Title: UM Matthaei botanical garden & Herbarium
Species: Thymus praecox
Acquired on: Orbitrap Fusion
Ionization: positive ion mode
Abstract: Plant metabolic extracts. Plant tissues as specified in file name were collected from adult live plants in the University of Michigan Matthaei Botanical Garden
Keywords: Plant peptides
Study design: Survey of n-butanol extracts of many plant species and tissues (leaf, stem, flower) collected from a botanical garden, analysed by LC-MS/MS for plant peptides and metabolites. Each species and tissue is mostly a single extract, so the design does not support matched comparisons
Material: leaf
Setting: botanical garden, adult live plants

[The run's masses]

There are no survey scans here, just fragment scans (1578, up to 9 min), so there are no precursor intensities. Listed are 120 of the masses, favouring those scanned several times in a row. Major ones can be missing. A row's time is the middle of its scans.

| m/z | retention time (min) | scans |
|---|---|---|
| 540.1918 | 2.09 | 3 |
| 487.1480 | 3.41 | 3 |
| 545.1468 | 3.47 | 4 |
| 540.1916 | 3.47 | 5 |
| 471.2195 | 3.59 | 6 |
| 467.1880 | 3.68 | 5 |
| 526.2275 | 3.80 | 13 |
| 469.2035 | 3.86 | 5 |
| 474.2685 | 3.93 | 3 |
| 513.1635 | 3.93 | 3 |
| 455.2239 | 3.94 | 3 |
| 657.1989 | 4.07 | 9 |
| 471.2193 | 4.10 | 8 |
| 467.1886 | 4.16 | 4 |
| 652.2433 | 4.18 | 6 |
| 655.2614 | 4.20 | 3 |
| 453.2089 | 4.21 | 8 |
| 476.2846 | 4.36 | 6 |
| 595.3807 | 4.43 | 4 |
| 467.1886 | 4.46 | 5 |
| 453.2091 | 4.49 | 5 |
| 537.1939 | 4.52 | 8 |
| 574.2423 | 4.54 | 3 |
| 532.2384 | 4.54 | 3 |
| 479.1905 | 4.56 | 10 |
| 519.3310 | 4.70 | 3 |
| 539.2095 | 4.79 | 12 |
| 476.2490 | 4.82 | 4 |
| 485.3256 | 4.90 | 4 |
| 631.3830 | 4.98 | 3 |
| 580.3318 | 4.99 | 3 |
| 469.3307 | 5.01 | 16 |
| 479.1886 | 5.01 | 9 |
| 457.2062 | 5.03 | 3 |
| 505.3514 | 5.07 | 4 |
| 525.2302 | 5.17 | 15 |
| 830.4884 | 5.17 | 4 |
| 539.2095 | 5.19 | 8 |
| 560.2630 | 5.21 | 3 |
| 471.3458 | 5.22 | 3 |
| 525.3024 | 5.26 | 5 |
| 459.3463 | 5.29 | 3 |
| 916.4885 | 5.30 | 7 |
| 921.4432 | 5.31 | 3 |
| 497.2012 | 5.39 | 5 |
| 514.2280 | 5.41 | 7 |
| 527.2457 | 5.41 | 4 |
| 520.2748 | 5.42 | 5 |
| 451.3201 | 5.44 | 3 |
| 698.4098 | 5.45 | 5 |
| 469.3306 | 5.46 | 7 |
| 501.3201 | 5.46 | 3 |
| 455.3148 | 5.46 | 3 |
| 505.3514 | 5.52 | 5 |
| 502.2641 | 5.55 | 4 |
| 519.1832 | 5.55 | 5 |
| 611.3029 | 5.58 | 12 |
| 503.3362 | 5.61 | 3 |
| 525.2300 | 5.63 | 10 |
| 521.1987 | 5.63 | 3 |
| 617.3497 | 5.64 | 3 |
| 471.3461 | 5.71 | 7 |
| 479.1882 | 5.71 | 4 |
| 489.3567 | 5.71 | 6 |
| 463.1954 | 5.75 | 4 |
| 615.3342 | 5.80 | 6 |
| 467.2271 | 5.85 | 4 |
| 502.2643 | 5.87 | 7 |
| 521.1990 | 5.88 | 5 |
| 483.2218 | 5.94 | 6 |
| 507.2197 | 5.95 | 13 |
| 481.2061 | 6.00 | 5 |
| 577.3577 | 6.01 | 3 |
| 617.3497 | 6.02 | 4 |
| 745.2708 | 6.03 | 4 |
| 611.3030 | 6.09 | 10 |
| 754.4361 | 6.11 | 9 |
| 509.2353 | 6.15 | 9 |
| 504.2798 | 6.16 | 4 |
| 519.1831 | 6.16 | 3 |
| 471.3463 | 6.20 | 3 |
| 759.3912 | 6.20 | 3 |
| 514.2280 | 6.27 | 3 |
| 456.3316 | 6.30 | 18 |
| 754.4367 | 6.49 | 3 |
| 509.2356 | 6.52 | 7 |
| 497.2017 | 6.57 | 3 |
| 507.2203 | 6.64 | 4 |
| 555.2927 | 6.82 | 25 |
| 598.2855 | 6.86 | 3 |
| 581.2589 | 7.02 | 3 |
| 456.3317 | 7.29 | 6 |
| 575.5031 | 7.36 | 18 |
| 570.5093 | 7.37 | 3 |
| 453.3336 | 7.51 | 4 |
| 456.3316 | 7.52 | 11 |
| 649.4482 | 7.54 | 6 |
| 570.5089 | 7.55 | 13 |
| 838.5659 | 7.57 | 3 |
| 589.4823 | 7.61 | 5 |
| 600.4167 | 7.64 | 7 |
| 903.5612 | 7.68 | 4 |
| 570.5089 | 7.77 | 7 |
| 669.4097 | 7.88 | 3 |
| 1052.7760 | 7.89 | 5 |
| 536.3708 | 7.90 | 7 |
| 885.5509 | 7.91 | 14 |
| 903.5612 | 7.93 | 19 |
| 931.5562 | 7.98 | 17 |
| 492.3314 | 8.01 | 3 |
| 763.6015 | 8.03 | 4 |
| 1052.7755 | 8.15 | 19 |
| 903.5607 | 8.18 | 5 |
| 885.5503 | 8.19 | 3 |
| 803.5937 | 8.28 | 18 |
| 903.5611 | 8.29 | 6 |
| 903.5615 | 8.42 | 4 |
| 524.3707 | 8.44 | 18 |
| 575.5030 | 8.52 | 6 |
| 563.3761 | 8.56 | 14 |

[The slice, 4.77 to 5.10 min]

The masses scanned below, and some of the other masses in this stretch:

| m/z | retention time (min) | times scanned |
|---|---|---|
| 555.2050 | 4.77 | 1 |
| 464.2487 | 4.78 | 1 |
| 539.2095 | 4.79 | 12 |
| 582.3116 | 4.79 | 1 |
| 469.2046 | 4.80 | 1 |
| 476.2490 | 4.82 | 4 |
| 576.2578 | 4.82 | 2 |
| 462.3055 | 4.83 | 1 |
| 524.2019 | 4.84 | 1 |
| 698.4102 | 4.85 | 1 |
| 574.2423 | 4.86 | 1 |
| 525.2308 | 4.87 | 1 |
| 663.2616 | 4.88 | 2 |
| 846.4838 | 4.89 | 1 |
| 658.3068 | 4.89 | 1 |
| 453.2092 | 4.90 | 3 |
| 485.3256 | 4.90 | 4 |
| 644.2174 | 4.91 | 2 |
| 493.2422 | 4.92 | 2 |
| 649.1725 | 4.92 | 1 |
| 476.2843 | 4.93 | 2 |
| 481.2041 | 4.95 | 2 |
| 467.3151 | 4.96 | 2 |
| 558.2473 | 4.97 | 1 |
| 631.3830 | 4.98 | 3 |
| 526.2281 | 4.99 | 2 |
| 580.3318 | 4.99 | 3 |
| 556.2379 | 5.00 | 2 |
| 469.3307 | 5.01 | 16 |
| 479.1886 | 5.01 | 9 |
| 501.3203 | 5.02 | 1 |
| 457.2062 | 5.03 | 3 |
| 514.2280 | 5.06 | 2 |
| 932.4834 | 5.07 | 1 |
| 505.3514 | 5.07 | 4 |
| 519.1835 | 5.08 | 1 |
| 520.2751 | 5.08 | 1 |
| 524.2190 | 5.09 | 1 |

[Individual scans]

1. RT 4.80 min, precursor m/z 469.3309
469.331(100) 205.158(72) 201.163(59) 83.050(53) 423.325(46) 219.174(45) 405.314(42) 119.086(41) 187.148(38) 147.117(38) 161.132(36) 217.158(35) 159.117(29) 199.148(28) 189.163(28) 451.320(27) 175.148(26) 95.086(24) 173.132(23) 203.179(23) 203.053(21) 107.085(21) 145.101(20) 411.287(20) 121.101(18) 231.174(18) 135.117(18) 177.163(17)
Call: Composition C30H45O4+; not identified further. Likely class: Prenol lipids.
Annotated peaks:
469.331: C30H45O4+ precursor
451.320: C30H43O3+ (loss of H2O)
217.158: C15H21O+
205.158: C14H21O+
203.179: C15H23+
201.163: C15H21+
189.163: C14H21+
187.148: C14H19+
175.148: C13H19+
173.132: C13H17+
161.132: C12H17+
159.117: C12H15+
147.117: C11H15+
145.101: C11H13+
135.117: C10H15+
121.101: C9H13+
119.086: C9H11+
107.085: C8H11+
95.086: C7H11+
83.050: C5H7O+

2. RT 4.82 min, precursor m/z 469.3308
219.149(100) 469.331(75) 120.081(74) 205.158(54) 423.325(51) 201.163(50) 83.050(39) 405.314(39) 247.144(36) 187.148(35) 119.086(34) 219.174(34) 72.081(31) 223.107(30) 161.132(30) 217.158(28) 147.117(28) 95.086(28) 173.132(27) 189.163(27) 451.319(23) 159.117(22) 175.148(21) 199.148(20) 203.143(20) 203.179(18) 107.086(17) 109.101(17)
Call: Small ions: 173.132 C13H17+, 159.117 C12H15+, 147.117 C11H15+, 120.081 C8H10N+, 119.086 C9H11+, 109.101 C8H13+, 107.086 C8H11+, 95.086 C7H11+, 83.050 C5H7O+, 72.081 C4H10N+. Commonly read as 120.081 (phenylalanine immonium), though other structures fit. No formula scored well. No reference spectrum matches.

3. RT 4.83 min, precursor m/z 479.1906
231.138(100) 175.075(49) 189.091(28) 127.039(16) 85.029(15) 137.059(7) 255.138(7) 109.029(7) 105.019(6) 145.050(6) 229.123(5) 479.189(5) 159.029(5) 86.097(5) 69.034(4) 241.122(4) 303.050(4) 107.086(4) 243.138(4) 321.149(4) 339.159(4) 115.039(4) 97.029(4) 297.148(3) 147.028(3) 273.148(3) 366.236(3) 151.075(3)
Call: Composition C24H31O10+; not identified further.
Annotated peaks:
479.189: C24H31O10+ precursor
255.138: C17H19O2+
229.123: C15H17O2+
189.091: C12H13O2+
175.075: C11H11O2+
159.029: C6H7O5+
145.050: C6H9O4+
137.059: C8H9O2+
127.039: C6H7O3+
109.029: C6H5O2+
105.019: C3H5O4+
85.029: C4H5O2+
69.034: C4H5O+

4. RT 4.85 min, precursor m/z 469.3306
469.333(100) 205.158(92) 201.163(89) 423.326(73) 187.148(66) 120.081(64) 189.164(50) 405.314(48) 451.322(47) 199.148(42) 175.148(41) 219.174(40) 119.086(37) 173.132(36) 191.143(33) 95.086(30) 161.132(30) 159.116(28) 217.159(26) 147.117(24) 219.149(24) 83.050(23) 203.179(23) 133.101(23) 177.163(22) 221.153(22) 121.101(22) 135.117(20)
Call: Precursor loses H2O to 451.322, CH2O2 to 423.326. Small ions: 147.117 C11H15+, 135.117 C10H15+, 133.101 C10H13+, 121.101 C9H13+, 120.081 C8H10N+, 119.086 C9H11+, 95.086 C7H11+, 83.050 C5H7O+. Commonly read as 120.081 (phenylalanine immonium), though other structures fit. No formula scored well. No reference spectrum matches.

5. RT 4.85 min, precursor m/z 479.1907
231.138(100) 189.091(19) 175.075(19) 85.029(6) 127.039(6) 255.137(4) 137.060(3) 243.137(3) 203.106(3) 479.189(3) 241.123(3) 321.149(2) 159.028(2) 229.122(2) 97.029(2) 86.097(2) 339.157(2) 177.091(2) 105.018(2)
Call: Composition C24H31O10+; not identified further.
Annotated peaks:
479.189: C24H31O10+ precursor
231.138: C15H19O2+
189.091: C12H13O2+
175.075: C11H11O2+
127.039: C6H7O3+
85.029: C4H5O2+

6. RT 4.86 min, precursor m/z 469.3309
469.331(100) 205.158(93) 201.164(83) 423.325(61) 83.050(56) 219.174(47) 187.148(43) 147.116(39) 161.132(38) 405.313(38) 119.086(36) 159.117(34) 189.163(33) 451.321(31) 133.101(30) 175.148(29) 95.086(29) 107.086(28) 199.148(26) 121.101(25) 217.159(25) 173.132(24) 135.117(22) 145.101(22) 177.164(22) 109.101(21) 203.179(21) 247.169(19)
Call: Composition C30H45O4+; not identified further. Likely class: Prenol lipids.
Annotated peaks:
469.331: C30H45O4+ precursor
451.321: C30H43O3+ (loss of H2O)
217.159: C15H21O+
205.158: C14H21O+
203.179: C15H23+
201.164: C15H21+
189.163: C14H21+
187.148: C14H19+
177.164: C13H21+
175.148: C13H19+
173.132: C13H17+
161.132: C12H17+
159.117: C12H15+
147.116: C11H15+
145.101: C11H13+
135.117: C10H15+
133.101: C10H13+
121.101: C9H13+
119.086: C9H11+
109.101: C8H13+
107.086: C8H11+
95.086: C7H11+
83.050: C5H7O+

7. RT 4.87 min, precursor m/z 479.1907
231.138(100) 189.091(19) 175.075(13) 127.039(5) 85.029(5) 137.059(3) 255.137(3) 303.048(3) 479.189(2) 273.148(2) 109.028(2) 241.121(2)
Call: Composition C24H31O10+; not identified further.

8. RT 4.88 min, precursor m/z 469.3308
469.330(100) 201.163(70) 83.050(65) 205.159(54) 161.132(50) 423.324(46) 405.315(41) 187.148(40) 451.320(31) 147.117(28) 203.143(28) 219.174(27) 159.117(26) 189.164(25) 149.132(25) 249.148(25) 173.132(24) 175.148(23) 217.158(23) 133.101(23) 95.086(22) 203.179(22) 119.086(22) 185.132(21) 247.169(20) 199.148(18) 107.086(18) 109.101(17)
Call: Composition C30H45O4+; not identified further. Likely class: Prenol lipids.
Annotated peaks:
469.330: C30H45O4+ precursor
451.320: C30H43O3+ (loss of H2O)
405.315: C29H41O+ (loss of CH2O2 + H2O)
247.169: C16H23O2+
219.174: C15H23O+
217.158: C15H21O+
205.159: C14H21O+
203.143: C14H19O+
201.163: C15H21+
199.148: C15H19+
189.164: C14H21+
187.148: C14H19+
185.132: C14H17+
175.148: C13H19+
173.132: C13H17+
161.132: C12H17+
159.117: C12H15+
149.132: C11H17+
147.117: C11H15+
133.101: C10H13+
119.086: C9H11+
109.101: C8H13+
107.086: C8H11+
95.086: C7H11+
83.050: C5H7O+

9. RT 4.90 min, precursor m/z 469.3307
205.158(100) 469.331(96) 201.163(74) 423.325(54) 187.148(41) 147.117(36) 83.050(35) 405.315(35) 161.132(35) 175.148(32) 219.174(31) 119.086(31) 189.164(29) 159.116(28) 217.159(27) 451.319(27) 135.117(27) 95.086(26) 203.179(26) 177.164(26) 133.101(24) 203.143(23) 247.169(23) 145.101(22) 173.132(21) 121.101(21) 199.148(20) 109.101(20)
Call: Composition C30H45O4+; not identified further.
Annotated peaks:
469.331: C30H45O4+ precursor
423.325: C29H43O2+ (loss of CH2O2)
405.315: C29H41O+ (loss of CH2O2 + H2O)
247.169: C16H23O2+
219.174: C15H23O+
217.159: C15H21O+
205.158: C14H21O+
203.179: C15H23+
203.143: C14H19O+
201.163: C15H21+
199.148: C15H19+
189.164: C14H21+
187.148: C14H19+
177.164: C13H21+
175.148: C13H19+
173.132: C13H17+
161.132: C12H17+
159.116: C12H15+
147.117: C11H15+
145.101: C11H13+
135.117: C10H15+
133.101: C10H13+
121.101: C9H13+
119.086: C9H11+
109.101: C8H13+
95.086: C7H11+
83.050: C5H7O+

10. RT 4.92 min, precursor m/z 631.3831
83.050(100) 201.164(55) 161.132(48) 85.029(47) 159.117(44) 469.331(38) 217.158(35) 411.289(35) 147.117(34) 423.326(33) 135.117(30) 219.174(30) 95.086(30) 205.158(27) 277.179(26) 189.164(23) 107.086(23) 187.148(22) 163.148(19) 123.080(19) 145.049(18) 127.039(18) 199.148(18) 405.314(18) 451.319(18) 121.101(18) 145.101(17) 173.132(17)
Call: Composition C36H55O9+; not identified further.
Annotated peaks:
469.331: C30H45O4+
423.326: C29H43O2+
411.289: C27H39O3+
205.158: C14H21O+
201.164: C15H21+
199.148: C15H19+
189.164: C14H21+
187.148: C14H19+
173.132: C13H17+
163.148: C12H19+
161.132: C12H17+
159.117: C12H15+
147.117: C11H15+
145.101: C11H13+
135.117: C10H15+
127.039: C6H7O3+
123.080: C8H11O+
121.101: C9H13+
107.086: C8H11+
95.086: C7H11+
85.029: C4H5O2+
83.050: C5H7O+

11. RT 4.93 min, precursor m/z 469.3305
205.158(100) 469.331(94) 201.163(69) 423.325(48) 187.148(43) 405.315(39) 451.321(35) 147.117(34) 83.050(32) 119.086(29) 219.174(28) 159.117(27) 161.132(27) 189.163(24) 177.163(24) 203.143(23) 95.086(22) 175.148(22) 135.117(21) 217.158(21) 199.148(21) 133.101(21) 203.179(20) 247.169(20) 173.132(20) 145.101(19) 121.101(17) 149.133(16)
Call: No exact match. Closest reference: Asiatic Acid, CC1CCC2(C(=O)O)CCC3(C)C(=CCC4C5(C)CC(O)C(O)C(C)(CO)C5CCC43C)C2C1C ([M+H-H2O]+ 471.3469), shifted by -2.0157 (-H2). Ion formula C30H45O4+. Treat the relationship as a lead only.
Annotated peaks:
469.331: C30H45O4+ precursor
451.321: C30H43O3+ (loss of H2O)
423.325: C29H43O2+ (loss of CH2O2)
405.315: C29H41O+ (loss of CH2O2 + H2O)
219.174: C15H23O+
205.158: C14H21O+
203.143: C14H19O+
201.163: C15H21+
199.148: C15H19+
177.163: C13H21+
175.148: C13H19+
173.132: C13H17+
161.132: C12H17+
159.117: C12H15+
149.133: C11H17+
147.117: C11H15+
145.101: C11H13+
135.117: C10H15+
133.101: C10H13+
121.101: C9H13+
119.086: C9H11+
95.086: C7H11+

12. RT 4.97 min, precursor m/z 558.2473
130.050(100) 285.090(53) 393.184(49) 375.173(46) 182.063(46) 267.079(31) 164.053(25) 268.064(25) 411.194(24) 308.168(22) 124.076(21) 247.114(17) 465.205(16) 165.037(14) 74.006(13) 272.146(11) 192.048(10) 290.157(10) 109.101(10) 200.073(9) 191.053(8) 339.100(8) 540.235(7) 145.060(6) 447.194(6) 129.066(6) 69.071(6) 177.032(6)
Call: Best ion formula, uncertain: C25H40N3O9S+. Likely class: Carboxylic acids and derivatives.
Annotated peaks:
465.205: C23H33N2O6S+ (loss of C2H7NO3)
447.194: C23H31N2O5S+
393.184: C20H29N2O4S+
375.173: C17H29NO6S+•
308.168: C17H26NO2S+
247.114: C13H17N3S+•
192.048: C10H10NOS+
191.053: C11H11OS+
182.063: C9H12NOS+
165.037: C9H9OS+
164.053: C9H10NS+
145.060: C5H9N2O3+
130.050: C5H8NO3+
129.066: C5H9N2O2+
124.076: C7H10NO+
109.101: C8H13+
74.006: C2H4NS+
69.071: C5H9+

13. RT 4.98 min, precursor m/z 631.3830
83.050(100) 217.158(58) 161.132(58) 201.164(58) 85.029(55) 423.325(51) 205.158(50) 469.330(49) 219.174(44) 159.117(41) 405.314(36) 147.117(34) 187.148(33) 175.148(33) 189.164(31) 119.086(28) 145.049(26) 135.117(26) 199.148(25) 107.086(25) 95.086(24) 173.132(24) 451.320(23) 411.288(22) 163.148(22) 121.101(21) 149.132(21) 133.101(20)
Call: Composition C36H55O9+; not identified further.
Annotated peaks:
451.320: C30H43O3+
423.325: C29H43O2+
219.174: C15H23O+
217.158: C15H21O+
205.158: C14H21O+
201.164: C15H21+
199.148: C15H19+
189.164: C14H21+
187.148: C14H19+
175.148: C13H19+
173.132: C13H17+
163.148: C12H19+
161.132: C12H17+
159.117: C12H15+
149.132: C11H17+
147.117: C11H15+
145.049: C6H9O4+
135.117: C10H15+
133.101: C10H13+
121.101: C9H13+
119.086: C9H11+
107.086: C8H11+
95.086: C7H11+
85.029: C4H5O2+
83.050: C5H7O+

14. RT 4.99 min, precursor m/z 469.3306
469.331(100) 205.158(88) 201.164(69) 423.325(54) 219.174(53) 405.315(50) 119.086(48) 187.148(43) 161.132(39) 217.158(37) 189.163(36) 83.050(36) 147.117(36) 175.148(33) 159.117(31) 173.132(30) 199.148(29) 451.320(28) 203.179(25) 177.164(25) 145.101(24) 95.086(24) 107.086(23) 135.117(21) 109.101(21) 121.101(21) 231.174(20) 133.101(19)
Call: Composition C30H45O4+; not identified further. Likely class: Prenol lipids.
Annotated peaks:
469.331: C30H45O4+ precursor
451.320: C30H43O3+ (loss of H2O)
405.315: C29H41O+ (loss of CH2O2 + H2O)
231.174: C16H23O+
219.174: C15H23O+
217.158: C15H21O+
205.158: C14H21O+
203.179: C15H23+
201.164: C15H21+
199.148: C15H19+
189.163: C14H21+
187.148: C14H19+
177.164: C13H21+
175.148: C13H19+
173.132: C13H17+
161.132: C12H17+
159.117: C12H15+
147.117: C11H15+
145.101: C11H13+
135.117: C10H15+
133.101: C10H13+
121.101: C9H13+
119.086: C9H11+
109.101: C8H13+
107.086: C8H11+
95.086: C7H11+
83.050: C5H7O+

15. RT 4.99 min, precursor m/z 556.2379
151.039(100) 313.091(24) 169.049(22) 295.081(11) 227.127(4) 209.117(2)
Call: C26H38NO12+; most likely C26H34O12 as [M+NH4]+. No structure assigned.
Annotated peaks:
295.081: C14H15O7+
169.049: C8H9O4+
151.039: C8H7O3+

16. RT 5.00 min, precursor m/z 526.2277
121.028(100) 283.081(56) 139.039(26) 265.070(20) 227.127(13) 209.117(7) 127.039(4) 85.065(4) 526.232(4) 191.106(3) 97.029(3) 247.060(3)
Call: C25H36NO11+; most likely C25H32O11 as [M+NH4]+. No structure assigned. Likely class: Fatty Acyls.
Annotated peaks:
526.232: C25H36NO11+ precursor
265.070: C13H13O6+
209.117: C12H17O3+
139.039: C7H7O3+
121.028: C7H5O2+
Ranked candidates for C25H32O11 [M+NH4]+:
O=C(O)CC1CCC(=O)C1CC=CCCOC1OC(COC(=O)c2ccc(O)cc2)C(O)C(O)C1O (in silico), p=19%
other, p=81%

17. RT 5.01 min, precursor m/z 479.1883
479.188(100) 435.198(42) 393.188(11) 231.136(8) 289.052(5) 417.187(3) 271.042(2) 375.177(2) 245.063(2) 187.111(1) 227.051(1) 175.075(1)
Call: C22H32NaO10+; most likely C22H32O10 as [M+Na]+. No structure assigned.
Annotated peaks:
479.188: C22H32NaO10+ precursor
435.198: C21H32NaO8+ (loss of CO2)
231.136: C13H20NaO2+
Ranked candidates for C22H32O10 [M+Na]+:
CC1=CC(=O)CC(C)(C)C1C=CC(C)OC1OC(COC(=O)CC(=O)O)C(O)C(O)C1O (in silico), p=16%
other, p=84%

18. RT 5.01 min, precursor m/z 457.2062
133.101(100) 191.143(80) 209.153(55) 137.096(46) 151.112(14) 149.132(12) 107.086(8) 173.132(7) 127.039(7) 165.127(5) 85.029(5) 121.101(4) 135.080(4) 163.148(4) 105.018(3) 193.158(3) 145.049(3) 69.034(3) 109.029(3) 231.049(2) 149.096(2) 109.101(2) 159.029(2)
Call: Comes out with scan 17, and together they fit one molecule, C22H32O10, as [M+Na]+ there and [M+H]+ here. That would make the ion C22H33O10+.
Annotated peaks:
209.153: C13H21O2+
191.143: C13H19O+
173.132: C13H17+
165.127: C11H17O+
151.112: C10H15O+
149.132: C11H17+
137.096: C9H13O+
135.080: C9H11O+
133.101: C10H13+
127.039: C6H7O3+
121.101: C9H13+
107.086: C8H11+
85.029: C4H5O2+

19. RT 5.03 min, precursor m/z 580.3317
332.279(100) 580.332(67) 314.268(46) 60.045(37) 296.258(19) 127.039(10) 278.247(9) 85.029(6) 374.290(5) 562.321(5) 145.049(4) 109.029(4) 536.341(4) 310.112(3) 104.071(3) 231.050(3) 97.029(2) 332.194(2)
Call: C27H50NO12+; most likely C27H49NO12 as [M+H]+. No structure assigned.

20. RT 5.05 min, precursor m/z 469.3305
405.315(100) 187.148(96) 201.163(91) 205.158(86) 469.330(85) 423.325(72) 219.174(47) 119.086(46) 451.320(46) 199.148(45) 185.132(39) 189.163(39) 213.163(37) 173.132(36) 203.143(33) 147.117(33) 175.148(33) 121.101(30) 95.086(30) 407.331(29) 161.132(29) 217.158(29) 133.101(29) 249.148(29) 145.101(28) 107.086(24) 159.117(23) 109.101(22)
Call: Composition C30H45O4+; not identified further. Likely class: Prenol lipids.
Annotated peaks:
469.330: C30H45O4+ precursor
451.320: C30H43O3+ (loss of H2O)
407.331: C29H43O+ (loss of CH2O3)
405.315: C29H41O+ (loss of CH2O2 + H2O)
219.174: C15H23O+
217.158: C15H21O+
213.163: C16H21+
205.158: C14H21O+
203.143: C14H19O+
201.163: C15H21+
199.148: C15H19+
189.163: C14H21+
187.148: C14H19+
185.132: C14H17+
175.148: C13H19+
173.132: C13H17+
161.132: C12H17+
159.117: C12H15+
147.117: C11H15+
145.101: C11H13+
133.101: C10H13+
121.101: C9H13+
119.086: C9H11+
109.101: C8H13+
107.086: C8H11+
95.086: C7H11+

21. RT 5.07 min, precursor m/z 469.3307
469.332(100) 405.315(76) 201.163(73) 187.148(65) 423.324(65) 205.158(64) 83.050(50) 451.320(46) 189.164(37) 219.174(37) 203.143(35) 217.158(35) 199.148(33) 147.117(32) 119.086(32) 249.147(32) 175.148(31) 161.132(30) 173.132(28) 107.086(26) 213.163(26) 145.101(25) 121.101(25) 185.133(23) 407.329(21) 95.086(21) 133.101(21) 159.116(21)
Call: Composition C30H45O4+; not identified further. Likely class: Prenol lipids.
Annotated peaks:
469.332: C30H45O4+ precursor
451.320: C30H43O3+ (loss of H2O)
405.315: C29H41O+ (loss of CH2O2 + H2O)
217.158: C15H21O+
213.163: C16H21+
205.158: C14H21O+
203.143: C14H19O+
189.164: C14H21+
187.148: C14H19+
185.133: C14H17+
175.148: C13H19+
173.132: C13H17+
161.132: C12H17+
147.117: C11H15+
145.101: C11H13+
121.101: C9H13+
119.086: C9H11+
107.086: C8H11+
95.086: C7H11+
83.050: C5H7O+

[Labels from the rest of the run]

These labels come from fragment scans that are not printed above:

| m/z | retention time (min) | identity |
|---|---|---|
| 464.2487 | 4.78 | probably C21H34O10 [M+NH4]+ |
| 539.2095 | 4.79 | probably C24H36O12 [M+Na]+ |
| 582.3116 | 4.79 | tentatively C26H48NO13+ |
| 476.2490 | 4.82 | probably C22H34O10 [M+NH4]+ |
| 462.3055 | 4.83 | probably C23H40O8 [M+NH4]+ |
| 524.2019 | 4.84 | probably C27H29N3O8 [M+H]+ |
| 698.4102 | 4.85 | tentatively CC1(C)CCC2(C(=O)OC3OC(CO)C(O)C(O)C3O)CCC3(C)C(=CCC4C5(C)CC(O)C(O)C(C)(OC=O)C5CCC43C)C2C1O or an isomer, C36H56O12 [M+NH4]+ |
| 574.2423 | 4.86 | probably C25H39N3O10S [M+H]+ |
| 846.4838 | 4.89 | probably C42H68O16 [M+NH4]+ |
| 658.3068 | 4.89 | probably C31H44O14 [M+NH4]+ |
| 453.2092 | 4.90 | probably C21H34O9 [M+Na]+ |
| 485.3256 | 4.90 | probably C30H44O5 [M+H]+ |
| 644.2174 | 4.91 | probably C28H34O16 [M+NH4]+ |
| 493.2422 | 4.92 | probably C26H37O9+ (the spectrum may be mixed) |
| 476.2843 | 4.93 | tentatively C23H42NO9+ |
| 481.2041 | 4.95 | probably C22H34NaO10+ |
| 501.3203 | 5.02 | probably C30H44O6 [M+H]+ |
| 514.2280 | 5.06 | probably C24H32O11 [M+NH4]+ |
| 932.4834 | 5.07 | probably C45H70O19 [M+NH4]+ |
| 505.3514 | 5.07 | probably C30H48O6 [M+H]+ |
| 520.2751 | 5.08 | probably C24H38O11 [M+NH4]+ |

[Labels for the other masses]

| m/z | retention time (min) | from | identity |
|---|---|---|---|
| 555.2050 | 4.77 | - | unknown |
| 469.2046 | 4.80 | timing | probably [M+Na]+ of the molecule that gives 464.2487 (C21H34O10) |
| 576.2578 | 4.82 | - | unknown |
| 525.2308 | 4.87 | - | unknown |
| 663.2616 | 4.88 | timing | probably [M+Na]+ of the molecule that gives 658.3068 (C31H44O14) |
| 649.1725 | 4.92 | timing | probably [M+Na]+ of the molecule that gives 644.2174 (C28H34O16) |
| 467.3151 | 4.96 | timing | probably [M+H-H2O]+ of the molecule that gives 485.3256 (C30H44O5) |
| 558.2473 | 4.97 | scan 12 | tentatively C25H40N3O9S+ |
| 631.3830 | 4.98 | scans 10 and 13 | C36H55O9+ |
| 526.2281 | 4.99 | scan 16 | probably C25H32O11 [M+NH4]+ |
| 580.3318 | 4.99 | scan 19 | probably C27H49NO12 [M+H]+ |
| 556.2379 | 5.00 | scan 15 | probably C26H34O12 [M+NH4]+ |
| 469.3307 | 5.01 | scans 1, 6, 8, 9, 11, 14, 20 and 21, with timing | probably [M+H-2H2O]+ of the molecule that gives 505.3514 (C30H48O6) |
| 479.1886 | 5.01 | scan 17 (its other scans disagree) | probably C22H32O10 [M+Na]+ |
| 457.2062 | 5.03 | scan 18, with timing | probably [M+H]+ of the molecule that gives 479.1886 (C22H32O10) |
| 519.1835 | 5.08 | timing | probably [M+Na]+ of the molecule that gives 514.2280 (C24H32O11) |
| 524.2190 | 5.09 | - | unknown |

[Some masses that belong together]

- At 4.78 min, 2 masses probably come from one molecule, C21H34O10: 464.2487 [M+NH4]+ and 469.2046 [M+Na]+.
- At 4.89 min, 2 masses probably come from one molecule, C31H44O14: 658.3068 [M+NH4]+ and 663.2616 [M+Na]+.
- At 4.90 min, 2 masses probably come from one molecule, C30H44O5: 485.3256 [M+H]+ and 467.3151 [M+H-H2O]+.
- At 4.91 min, 2 masses probably come from one molecule, C28H34O16: 644.2174 [M+NH4]+ and 649.1725 [M+Na]+.
- At 5.01 min, 2 masses probably come from one molecule, C22H32O10: 479.1886 [M+Na]+ and 457.2062 [M+H]+.
- At 5.06 min, 2 masses probably come from one molecule, C24H32O11: 514.2280 [M+NH4]+ and 519.1835 [M+Na]+.
- At 5.07 min, 2 masses probably come from one molecule, C30H48O6: 505.3514 [M+H]+ and 469.3307 [M+H-2H2O]+.